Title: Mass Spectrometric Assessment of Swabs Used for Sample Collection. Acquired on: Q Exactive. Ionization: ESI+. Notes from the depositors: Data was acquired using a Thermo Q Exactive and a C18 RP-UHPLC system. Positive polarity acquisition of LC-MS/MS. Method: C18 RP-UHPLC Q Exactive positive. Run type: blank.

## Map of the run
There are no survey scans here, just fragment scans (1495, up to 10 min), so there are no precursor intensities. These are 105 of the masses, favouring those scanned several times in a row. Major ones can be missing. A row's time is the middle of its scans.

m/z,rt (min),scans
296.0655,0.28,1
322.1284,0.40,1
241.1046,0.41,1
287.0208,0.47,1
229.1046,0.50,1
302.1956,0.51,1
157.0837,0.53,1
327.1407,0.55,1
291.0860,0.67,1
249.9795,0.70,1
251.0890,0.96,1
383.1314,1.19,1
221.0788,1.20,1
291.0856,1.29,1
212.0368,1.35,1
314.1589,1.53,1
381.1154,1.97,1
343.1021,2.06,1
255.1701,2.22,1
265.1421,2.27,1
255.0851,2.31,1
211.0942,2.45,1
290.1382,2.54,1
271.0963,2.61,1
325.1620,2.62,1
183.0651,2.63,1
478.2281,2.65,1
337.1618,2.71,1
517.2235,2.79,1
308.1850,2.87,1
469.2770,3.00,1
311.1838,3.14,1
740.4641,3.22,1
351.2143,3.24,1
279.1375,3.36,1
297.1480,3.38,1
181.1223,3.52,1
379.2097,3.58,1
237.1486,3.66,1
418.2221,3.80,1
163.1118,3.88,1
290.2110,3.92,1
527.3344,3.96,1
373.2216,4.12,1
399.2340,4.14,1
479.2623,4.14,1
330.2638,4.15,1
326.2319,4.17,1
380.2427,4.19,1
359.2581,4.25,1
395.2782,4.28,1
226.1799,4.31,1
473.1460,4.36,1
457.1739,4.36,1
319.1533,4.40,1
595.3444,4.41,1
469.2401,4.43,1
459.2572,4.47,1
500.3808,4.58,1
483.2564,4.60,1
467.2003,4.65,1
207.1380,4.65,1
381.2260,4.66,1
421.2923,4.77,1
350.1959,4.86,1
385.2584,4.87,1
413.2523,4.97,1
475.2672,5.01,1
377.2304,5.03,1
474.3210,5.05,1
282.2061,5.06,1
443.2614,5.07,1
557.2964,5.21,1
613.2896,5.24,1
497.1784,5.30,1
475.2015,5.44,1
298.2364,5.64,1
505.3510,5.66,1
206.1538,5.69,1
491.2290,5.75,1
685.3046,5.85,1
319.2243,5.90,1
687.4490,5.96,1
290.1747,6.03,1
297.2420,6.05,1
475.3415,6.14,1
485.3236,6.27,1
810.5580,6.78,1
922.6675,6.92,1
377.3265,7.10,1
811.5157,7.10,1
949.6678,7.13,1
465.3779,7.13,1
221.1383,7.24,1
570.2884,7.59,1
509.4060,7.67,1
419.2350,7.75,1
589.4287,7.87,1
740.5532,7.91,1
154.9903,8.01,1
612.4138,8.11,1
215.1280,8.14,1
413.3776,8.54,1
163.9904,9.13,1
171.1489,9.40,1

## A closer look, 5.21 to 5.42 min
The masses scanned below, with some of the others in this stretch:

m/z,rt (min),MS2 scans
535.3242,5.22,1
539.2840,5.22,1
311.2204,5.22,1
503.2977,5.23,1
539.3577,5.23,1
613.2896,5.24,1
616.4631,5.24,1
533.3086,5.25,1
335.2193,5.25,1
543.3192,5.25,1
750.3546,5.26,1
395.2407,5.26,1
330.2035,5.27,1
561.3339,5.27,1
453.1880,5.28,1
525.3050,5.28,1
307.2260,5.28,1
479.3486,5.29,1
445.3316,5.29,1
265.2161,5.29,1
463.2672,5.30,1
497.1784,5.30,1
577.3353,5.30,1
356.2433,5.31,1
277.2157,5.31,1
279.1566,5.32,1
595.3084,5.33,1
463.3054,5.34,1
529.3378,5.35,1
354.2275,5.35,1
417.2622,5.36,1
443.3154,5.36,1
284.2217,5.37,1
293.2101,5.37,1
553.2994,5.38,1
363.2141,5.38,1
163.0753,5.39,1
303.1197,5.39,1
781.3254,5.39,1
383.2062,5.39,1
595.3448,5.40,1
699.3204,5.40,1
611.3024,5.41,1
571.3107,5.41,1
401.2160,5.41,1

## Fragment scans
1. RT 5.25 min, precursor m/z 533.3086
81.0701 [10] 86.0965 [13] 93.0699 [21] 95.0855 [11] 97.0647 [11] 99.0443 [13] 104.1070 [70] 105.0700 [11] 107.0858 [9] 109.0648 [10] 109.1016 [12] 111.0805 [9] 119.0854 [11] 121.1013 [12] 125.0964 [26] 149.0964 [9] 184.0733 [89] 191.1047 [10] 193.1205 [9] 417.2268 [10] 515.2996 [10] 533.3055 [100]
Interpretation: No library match. No formula scored well. Neutral losses: H2O to 515.2996. Small ions: 149.0964 C10H13O+, 121.1013 C9H13+, 119.0854 C9H11+, 111.0805 C7H11O+, 109.1016 C8H13+, 109.0648 C7H9O+, 107.0858 C8H11+, 105.0700 C8H9+, 104.1070 C5H14NO+, 99.0443 C5H7O2+, 97.0647 C6H9O+, 95.0855 C7H11+, 93.0699 C7H9+, 86.0965 C5H12N+, 81.0701 C6H9+. Commonly read as 104.1070 (choline), though other structures fit.

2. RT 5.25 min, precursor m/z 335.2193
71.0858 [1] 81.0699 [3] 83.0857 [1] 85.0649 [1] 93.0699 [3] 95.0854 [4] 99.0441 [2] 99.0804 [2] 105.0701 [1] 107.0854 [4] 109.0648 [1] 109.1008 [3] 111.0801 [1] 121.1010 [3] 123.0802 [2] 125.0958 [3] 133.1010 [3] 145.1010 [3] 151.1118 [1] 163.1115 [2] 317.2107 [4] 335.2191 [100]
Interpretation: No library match. No formula scored well. Small ions: 151.1118 C10H15O+, 133.1010 C10H13+, 121.1010 C9H13+, 109.1008 C8H13+, 109.0648 C7H9O+, 107.0854 C8H11+, 105.0701 C8H9+, 99.0804 C6H11O+, 99.0441 C5H7O2+, 95.0854 C7H11+, 93.0699 C7H9+, 85.0649 C5H9O+, 83.0857 C6H11+, 81.0699 C6H9+, 71.0858 C5H11+.

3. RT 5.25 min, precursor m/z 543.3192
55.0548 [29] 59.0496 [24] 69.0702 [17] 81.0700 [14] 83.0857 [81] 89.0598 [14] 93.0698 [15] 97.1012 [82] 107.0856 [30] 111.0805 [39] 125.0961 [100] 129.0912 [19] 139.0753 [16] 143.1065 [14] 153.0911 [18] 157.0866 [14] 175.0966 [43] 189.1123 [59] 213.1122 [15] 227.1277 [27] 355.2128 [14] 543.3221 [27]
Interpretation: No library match. Formula candidates: C27H48N2O7P+ 0.50; C28H48ClN2O6+ 0.08. Small ions: 157.0866 C8H13O3+, 143.1065 C8H15O2+, 129.0912 C7H13O2+, 111.0805 C7H11O+, 107.0856 C8H11+, 97.1012 C7H13+, 93.0698 C7H9+, 89.0598 C4H9O2+, 83.0857 C6H11+, 81.0700 C6H9+, 69.0702 C5H9+, 59.0496 C3H7O+, 55.0548 C4H7+.

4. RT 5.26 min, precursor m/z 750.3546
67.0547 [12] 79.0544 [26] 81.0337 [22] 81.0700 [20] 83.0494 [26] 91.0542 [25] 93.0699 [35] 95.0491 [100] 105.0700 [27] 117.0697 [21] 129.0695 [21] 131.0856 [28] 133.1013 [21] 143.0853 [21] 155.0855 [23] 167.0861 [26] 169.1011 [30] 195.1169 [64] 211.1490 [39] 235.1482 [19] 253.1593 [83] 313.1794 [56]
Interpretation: C34H56NO17+; most likely C34H52O17 as [M+NH4]+. No structure assigned. Confidence 0.73.
Annotated peaks:
  313.1794 C20H25O3+
  253.1593 C18H21O+
  235.1482 C18H19+
  211.1490 C16H19+
  195.1169 C15H15+
  169.1011 C13H13+
  167.0861 C13H11+
  155.0855 C12H11+
  143.0853 C11H11+
  133.1013 C10H13+
  131.0856 C10H11+
  129.0695 C10H9+
  117.0697 C9H9+
  105.0700 C8H9+
  95.0491 C6H7O+
  93.0699 C7H9+
  91.0542 C7H7+
  83.0494 C5H7O+
  81.0700 C6H9+
  81.0337 C5H5O+
  79.0544 C6H7+
  67.0547 C5H7+

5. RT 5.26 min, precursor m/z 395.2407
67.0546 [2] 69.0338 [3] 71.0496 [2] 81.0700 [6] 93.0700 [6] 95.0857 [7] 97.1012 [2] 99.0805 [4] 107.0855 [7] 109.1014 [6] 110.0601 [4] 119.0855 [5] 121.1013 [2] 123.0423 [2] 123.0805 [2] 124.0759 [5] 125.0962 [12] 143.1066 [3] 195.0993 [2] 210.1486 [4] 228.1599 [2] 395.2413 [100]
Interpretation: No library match. No formula scored well. Small ions: 143.1066 C8H15O2+, 124.0759 C7H10NO+, 121.1013 C9H13+, 119.0855 C9H11+, 110.0601 C6H8NO+, 109.1014 C8H13+, 107.0855 C8H11+, 99.0805 C6H11O+, 97.1012 C7H13+, 95.0857 C7H11+, 93.0700 C7H9+, 81.0700 C6H9+, 71.0496 C4H7O+, 69.0338 C4H5O+, 67.0546 C5H7+.

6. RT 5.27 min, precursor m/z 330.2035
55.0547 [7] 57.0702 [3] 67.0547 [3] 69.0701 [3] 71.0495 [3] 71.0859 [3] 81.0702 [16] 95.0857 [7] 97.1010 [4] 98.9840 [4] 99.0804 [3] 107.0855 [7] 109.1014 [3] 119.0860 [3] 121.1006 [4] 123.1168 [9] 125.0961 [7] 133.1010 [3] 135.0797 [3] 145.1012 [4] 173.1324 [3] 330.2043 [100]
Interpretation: Ion formula probably C18H29NNaO3+. Confidence 0.53.
Annotated peaks:
  330.2043 C18H29NNaO3+ (precursor)
  173.1324 C13H17+
  145.1012 C11H13+
  135.0797 C9H11O+
  133.1010 C10H13+
  123.1168 C9H15+
  121.1006 C9H13+
  119.0860 C9H11+
  109.1014 C8H13+
  107.0855 C8H11+
  99.0804 C6H11O+
  97.1010 C7H13+
  95.0857 C7H11+
  81.0702 C6H9+
  71.0859 C5H11+
  71.0495 C4H7O+
  69.0701 C5H9+
  67.0547 C5H7+
  57.0702 C4H9+
  55.0547 C4H7+

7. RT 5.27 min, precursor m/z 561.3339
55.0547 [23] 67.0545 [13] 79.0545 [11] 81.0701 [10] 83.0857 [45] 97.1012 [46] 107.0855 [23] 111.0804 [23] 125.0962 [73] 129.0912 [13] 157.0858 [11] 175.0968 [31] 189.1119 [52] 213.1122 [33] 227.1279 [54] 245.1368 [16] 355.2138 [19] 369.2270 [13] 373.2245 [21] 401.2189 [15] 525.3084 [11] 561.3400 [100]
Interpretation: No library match. No formula scored well. Small ions: 157.0858 C8H13O3+, 129.0912 C7H13O2+, 111.0804 C7H11O+, 107.0855 C8H11+, 97.1012 C7H13+, 83.0857 C6H11+, 81.0701 C6H9+, 79.0545 C6H7+, 67.0545 C5H7+, 55.0547 C4H7+.

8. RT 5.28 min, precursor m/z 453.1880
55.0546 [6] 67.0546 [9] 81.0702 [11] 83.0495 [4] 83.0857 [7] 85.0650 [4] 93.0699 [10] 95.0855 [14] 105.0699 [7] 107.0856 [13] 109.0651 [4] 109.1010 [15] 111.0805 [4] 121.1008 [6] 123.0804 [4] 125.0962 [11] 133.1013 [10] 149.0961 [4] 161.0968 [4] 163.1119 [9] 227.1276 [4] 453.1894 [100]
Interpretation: C26H29O7+ fits the precursor's mass; [M+H]+ of C26H28O7. Structure not assigned.
Annotated peaks:
  453.1894 C26H29O7+ (precursor)
  227.1276 C12H19O4+
  163.1119 C11H15O+
  161.0968 C11H13O+
  149.0961 C10H13O+
  133.1013 C10H13+
  121.1008 C9H13+
  111.0805 C7H11O+
  109.1010 C8H13+
  109.0651 C7H9O+
  107.0856 C8H11+
  105.0699 C8H9+
  95.0855 C7H11+
  93.0699 C7H9+
  85.0650 C5H9O+
  83.0857 C6H11+
  83.0495 C5H7O+
  81.0702 C6H9+
  67.0546 C5H7+
  55.0546 C4H7+

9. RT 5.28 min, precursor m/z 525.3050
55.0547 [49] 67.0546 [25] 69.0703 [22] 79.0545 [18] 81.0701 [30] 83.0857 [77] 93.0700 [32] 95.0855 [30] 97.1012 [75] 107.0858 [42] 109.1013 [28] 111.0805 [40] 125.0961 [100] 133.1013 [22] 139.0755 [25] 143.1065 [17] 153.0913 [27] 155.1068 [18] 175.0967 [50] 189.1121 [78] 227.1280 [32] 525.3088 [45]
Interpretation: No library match. Formula candidates: C28H45O9+ 0.84. Under C28H45O9+: peaks explained: 227.1280 C12H19O4+, 189.1121 C9H17O4+, 175.0967 C8H15O4+, 155.1068 C9H15O2+, 153.0913 C9H13O2+, 143.1065 C8H15O2+, 139.0755 C8H11O2+, 133.1013 C10H13+, 111.0805 C7H11O+, 109.1013 C8H13+, 107.0858 C8H11+, 97.1012 C7H13+, 95.0855 C7H11+, 93.0700 C7H9+, 83.0857 C6H11+, 81.0701 C6H9+, 79.0545 C6H7+, 69.0703 C5H9+, 67.0546 C5H7+, 55.0547 C4H7+.

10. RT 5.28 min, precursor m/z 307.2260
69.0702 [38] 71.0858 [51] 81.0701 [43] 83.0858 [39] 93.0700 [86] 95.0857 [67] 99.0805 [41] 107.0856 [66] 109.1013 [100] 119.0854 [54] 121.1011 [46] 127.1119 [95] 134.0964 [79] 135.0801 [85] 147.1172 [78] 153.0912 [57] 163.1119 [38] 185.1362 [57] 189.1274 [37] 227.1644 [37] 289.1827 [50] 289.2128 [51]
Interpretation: C19H31O3+; most likely C19H30O3 as [M+H]+. No structure assigned. Confidence 0.83.
Annotated peaks:
  227.1644 C13H23O3+ (C6H8 lost)
  189.1274 C13H17O+
  163.1119 C11H15O+
  153.0912 C9H13O2+
  147.1172 C11H15+
  135.0801 C9H11O+
  127.1119 C8H15O+
  121.1011 C9H13+
  119.0854 C9H11+
  109.1013 C8H13+
  107.0856 C8H11+
  99.0805 C6H11O+
  95.0857 C7H11+
  93.0700 C7H9+
  83.0858 C6H11+
  81.0701 C6H9+
  71.0858 C5H11+
  69.0702 C5H9+

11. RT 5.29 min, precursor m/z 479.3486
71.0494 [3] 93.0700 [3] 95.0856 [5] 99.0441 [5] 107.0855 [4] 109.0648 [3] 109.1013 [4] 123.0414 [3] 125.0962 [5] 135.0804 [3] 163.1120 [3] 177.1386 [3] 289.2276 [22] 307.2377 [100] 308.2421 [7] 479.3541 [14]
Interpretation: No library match. Formula candidates: C27H47N2O5+ 0.51. Under C27H47N2O5+: peaks explained: 307.2377 C18H31N2O2+, 289.2276 C18H29N2O+, 107.0855 C8H11+, 99.0441 C5H7O2+, 95.0856 C7H11+.

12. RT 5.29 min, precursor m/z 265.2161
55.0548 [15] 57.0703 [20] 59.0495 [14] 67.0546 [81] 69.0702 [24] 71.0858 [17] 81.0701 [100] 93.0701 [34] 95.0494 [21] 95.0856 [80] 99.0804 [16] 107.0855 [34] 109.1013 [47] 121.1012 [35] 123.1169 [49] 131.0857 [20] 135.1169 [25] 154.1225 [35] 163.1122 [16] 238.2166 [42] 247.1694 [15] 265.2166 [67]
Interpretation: Ion formula C17H29O2+; adduct and structure open. Confidence 1.00.
Annotated peaks:
  265.2166 C17H29O2+ (precursor)
  163.1122 C11H15O+
  135.1169 C10H15+
  131.0857 C10H11+
  123.1169 C9H15+
  121.1012 C9H13+
  109.1013 C8H13+
  107.0855 C8H11+
  99.0804 C6H11O+
  95.0856 C7H11+
  95.0494 C6H7O+
  93.0701 C7H9+
  81.0701 C6H9+
  71.0858 C5H11+
  69.0702 C5H9+
  67.0546 C5H7+
  59.0495 C3H7O+
  57.0703 C4H9+
  55.0548 C4H7+

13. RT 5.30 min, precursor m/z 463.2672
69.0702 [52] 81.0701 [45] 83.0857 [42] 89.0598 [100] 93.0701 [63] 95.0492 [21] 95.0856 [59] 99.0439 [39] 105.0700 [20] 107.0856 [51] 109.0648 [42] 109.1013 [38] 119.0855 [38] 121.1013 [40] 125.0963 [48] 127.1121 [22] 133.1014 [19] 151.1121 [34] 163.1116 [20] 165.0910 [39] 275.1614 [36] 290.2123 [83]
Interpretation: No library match. No formula scored well. Small ions: 163.1116 C11H15O+, 151.1121 C10H15O+, 133.1014 C10H13+, 127.1121 C8H15O+, 121.1013 C9H13+, 119.0855 C9H11+, 109.1013 C8H13+, 109.0648 C7H9O+, 107.0856 C8H11+, 105.0700 C8H9+, 99.0439 C5H7O2+, 95.0856 C7H11+, 95.0492 C6H7O+, 93.0701 C7H9+, 89.0598 C4H9O2+, 83.0857 C6H11+, 81.0701 C6H9+, 69.0702 C5H9+. Commonly read as 89.0598 (polyethylene glycol unit), though other structures fit.

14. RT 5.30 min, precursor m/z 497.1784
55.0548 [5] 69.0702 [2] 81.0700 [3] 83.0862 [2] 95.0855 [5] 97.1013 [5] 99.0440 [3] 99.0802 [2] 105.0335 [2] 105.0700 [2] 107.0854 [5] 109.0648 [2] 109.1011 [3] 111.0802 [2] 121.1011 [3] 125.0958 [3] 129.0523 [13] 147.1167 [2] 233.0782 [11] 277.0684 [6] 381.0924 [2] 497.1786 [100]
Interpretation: Ion formula probably C25H30NaO9+. This scan alone may not settle the call. Confidence 0.84.
Annotated peaks:
  497.1786 C25H30NaO9+ (precursor)
  277.0684 C12H14NaO6+
  233.0782 C11H14NaO4+
  147.1167 C11H15+
  129.0523 C4H10NaO3+
  121.1011 C9H13+
  111.0802 C7H11O+
  109.1011 C8H13+
  109.0648 C7H9O+
  107.0854 C8H11+
  105.0700 C8H9+
  105.0335 C7H5O+
  99.0802 C6H11O+
  99.0440 C5H7O2+
  97.1013 C7H13+
  95.0855 C7H11+
  83.0862 C6H11+
  81.0700 C6H9+
  69.0702 C5H9+
  55.0548 C4H7+

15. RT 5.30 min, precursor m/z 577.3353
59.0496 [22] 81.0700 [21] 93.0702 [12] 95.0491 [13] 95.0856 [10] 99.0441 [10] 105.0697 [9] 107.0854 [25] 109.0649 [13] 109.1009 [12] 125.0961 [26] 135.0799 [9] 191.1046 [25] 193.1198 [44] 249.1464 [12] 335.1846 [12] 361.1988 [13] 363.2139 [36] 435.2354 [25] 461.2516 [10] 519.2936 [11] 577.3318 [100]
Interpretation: Ion formula probably C30H50NaO9+. This scan alone may not settle the call. Confidence 0.66.
Annotated peaks:
  577.3318 C30H50NaO9+ (precursor)
  461.2516 C24H38NaO7+
  435.2354 C22H36NaO7+
  363.2139 C19H32NaO5+
  361.1988 C19H30NaO5+
  335.1846 C19H27O5+
  249.1464 C13H22NaO3+
  193.1198 C10H18NaO2+
  191.1046 C10H16NaO2+
  135.0799 C9H11O+
  109.1009 C8H13+
  109.0649 C7H9O+
  107.0854 C8H11+
  105.0697 C8H9+
  99.0441 C5H7O2+
  95.0856 C7H11+
  95.0491 C6H7O+
  93.0702 C7H9+
  81.0700 C6H9+
  59.0496 C3H7O+

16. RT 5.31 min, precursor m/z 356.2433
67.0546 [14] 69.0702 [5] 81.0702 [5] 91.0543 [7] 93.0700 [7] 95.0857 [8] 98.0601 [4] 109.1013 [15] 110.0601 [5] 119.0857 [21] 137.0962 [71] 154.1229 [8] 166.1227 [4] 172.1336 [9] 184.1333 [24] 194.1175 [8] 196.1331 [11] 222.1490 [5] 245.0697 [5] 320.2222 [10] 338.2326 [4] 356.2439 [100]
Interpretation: Ion formula probably C19H34NO5+. Confidence 0.79.
Annotated peaks:
  356.2439 C19H34NO5+ (precursor)
  338.2326 C19H32NO4+ (H2O lost)
  320.2222 C19H30NO3+ (2 H2O lost)
  222.1490 C13H20NO2+
  196.1331 C11H18NO2+
  194.1175 C11H16NO2+
  184.1333 C10H18NO2+
  172.1336 C9H18NO2+
  166.1227 C10H16NO+
  154.1229 C9H16NO+
  137.0962 C9H13O+
  119.0857 C9H11+
  110.0601 C6H8NO+
  109.1013 C8H13+
  98.0601 C5H8NO+
  95.0857 C7H11+
  93.0700 C7H9+
  91.0543 C7H7+
  81.0702 C6H9+
  69.0702 C5H9+
  67.0546 C5H7+

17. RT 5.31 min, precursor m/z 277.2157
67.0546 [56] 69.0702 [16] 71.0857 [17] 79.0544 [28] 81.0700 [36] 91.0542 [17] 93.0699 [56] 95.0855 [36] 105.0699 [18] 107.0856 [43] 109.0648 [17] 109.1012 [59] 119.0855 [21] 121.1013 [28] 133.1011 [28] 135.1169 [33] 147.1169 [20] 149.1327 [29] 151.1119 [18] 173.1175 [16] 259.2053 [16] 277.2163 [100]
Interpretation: Ion formula C18H29O2+; adduct and structure open. Confidence 1.00.
Annotated peaks:
  277.2163 C18H29O2+ (precursor)
  259.2053 C18H27O+ (H2O lost)
  151.1119 C10H15O+
  149.1327 C11H17+
  147.1169 C11H15+
  135.1169 C10H15+
  133.1011 C10H13+
  121.1013 C9H13+
  119.0855 C9H11+
  109.1012 C8H13+
  109.0648 C7H9O+
  107.0856 C8H11+
  105.0699 C8H9+
  95.0855 C7H11+
  93.0699 C7H9+
  91.0542 C7H7+
  81.0700 C6H9+
  79.0544 C6H7+
  71.0857 C5H11+
  69.0702 C5H9+
  67.0546 C5H7+

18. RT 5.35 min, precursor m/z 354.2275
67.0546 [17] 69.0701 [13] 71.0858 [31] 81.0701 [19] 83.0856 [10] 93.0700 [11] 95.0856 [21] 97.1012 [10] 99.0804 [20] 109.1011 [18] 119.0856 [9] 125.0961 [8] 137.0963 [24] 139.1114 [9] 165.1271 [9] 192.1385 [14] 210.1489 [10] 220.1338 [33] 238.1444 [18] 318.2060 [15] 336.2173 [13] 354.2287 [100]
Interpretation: Ion formula probably C19H32NO5+. Confidence 0.79.
Annotated peaks:
  354.2287 C19H32NO5+ (precursor)
  336.2173 C19H30NO4+ (H2O lost)
  318.2060 C19H28NO3+ (2 H2O lost)
  238.1444 C13H20NO3+
  220.1338 C13H18NO2+
  210.1489 C12H20NO2+
  192.1385 C12H18NO+
  165.1271 C11H17O+
  139.1114 C9H15O+
  137.0963 C9H13O+
  119.0856 C9H11+
  109.1011 C8H13+
  99.0804 C6H11O+
  97.1012 C7H13+
  95.0856 C7H11+
  93.0700 C7H9+
  83.0856 C6H11+
  81.0701 C6H9+
  71.0858 C5H11+
  69.0701 C5H9+
  67.0546 C5H7+

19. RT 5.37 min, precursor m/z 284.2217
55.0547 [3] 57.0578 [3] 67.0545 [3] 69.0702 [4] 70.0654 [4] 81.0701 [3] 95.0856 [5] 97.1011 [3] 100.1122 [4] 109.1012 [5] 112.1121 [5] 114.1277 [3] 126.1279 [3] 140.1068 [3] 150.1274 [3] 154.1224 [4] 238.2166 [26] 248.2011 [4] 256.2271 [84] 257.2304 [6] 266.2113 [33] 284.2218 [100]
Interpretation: Ion formula C16H30NO3+; adduct and structure open. Confidence 0.97.
Annotated peaks:
  284.2218 C16H30NO3+ (precursor)
  266.2113 C16H28NO2+ (H2O lost)
  256.2271 C15H30NO2+ (CO lost)
  248.2011 C16H26NO+ (2 H2O lost)
  238.2166 C15H28NO+ (CH2O2 lost)
  154.1224 C9H16NO+
  140.1068 C8H14NO+
  112.1121 C7H14N+
  109.1012 C8H13+
  100.1122 C6H14N+
  95.0856 C7H11+
  81.0701 C6H9+
  70.0654 C4H8N+
  69.0702 C5H9+
  67.0545 C5H7+

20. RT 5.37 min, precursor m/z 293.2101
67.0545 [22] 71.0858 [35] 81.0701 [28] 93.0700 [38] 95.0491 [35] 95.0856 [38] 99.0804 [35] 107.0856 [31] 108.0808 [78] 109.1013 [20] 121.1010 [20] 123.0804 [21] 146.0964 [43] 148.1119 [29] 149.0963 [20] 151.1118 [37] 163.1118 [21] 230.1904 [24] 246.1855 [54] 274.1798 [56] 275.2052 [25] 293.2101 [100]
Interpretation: Ion formula C18H29O3+; adduct and structure open. Confidence 0.94.
Annotated peaks:
  293.2101 C18H29O3+ (precursor)
  163.1118 C11H15O+
  151.1118 C10H15O+
  149.0963 C10H13O+
  121.1010 C9H13+
  109.1013 C8H13+
  107.0856 C8H11+
  99.0804 C6H11O+
  95.0856 C7H11+
  95.0491 C6H7O+
  93.0700 C7H9+
  81.0701 C6H9+
  71.0858 C5H11+
  67.0545 C5H7+

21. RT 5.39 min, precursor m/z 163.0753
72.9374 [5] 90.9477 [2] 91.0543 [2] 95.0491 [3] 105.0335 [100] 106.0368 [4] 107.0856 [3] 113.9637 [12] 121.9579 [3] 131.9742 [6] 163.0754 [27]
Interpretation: Ion formula C10H11O2+; adduct and structure open. Confidence 0.92.
Annotated peaks:
  163.0754 C10H11O2+ (precursor)
  105.0335 C7H5O+ (C3H6O lost)

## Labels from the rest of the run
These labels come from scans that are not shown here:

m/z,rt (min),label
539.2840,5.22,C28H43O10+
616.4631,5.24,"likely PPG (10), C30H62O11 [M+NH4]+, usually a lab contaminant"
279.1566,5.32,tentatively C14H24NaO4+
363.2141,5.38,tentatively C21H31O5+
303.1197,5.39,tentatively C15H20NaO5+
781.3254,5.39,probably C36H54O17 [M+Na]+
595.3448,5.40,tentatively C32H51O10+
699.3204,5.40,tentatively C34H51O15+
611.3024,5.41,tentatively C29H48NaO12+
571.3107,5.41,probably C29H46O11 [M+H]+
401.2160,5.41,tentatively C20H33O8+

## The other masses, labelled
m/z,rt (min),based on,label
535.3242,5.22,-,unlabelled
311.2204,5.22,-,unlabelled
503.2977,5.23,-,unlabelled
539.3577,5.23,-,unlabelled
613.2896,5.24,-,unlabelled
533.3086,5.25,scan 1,unlabelled
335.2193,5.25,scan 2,unlabelled
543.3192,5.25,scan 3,unlabelled
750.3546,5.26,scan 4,probably C34H52O17 [M+NH4]+
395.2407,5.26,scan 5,unlabelled
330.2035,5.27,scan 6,tentatively C18H29NNaO3+
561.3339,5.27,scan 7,unlabelled
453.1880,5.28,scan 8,probably C26H28O7 [M+H]+
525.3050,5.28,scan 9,unlabelled
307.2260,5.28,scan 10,probably C19H30O3 [M+H]+
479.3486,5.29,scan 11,unlabelled
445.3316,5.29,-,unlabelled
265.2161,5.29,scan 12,C17H29O2+
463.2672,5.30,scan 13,unlabelled
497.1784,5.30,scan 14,tentatively C25H30NaO9+
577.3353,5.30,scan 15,tentatively C30H50NaO9+
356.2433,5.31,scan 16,tentatively C19H34NO5+
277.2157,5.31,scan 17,C18H29O2+
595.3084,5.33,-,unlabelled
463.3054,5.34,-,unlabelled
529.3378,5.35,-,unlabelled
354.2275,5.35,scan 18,tentatively C19H32NO5+
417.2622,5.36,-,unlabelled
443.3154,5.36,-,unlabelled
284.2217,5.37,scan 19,C16H30NO3+
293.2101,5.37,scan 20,C18H29O3+
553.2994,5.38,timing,probably [M+H-H2O]+ of the molecule that gives 571.3107 (C29H46O11)
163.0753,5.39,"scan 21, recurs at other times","C10H11O2+ (perhaps background, or a peak's tail)"
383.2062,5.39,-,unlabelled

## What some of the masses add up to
- At 5.41 min, 2 masses probably come from one molecule, C29H46O11: 571.3107 [M+H]+ and 553.2994 [M+H-H2O]+.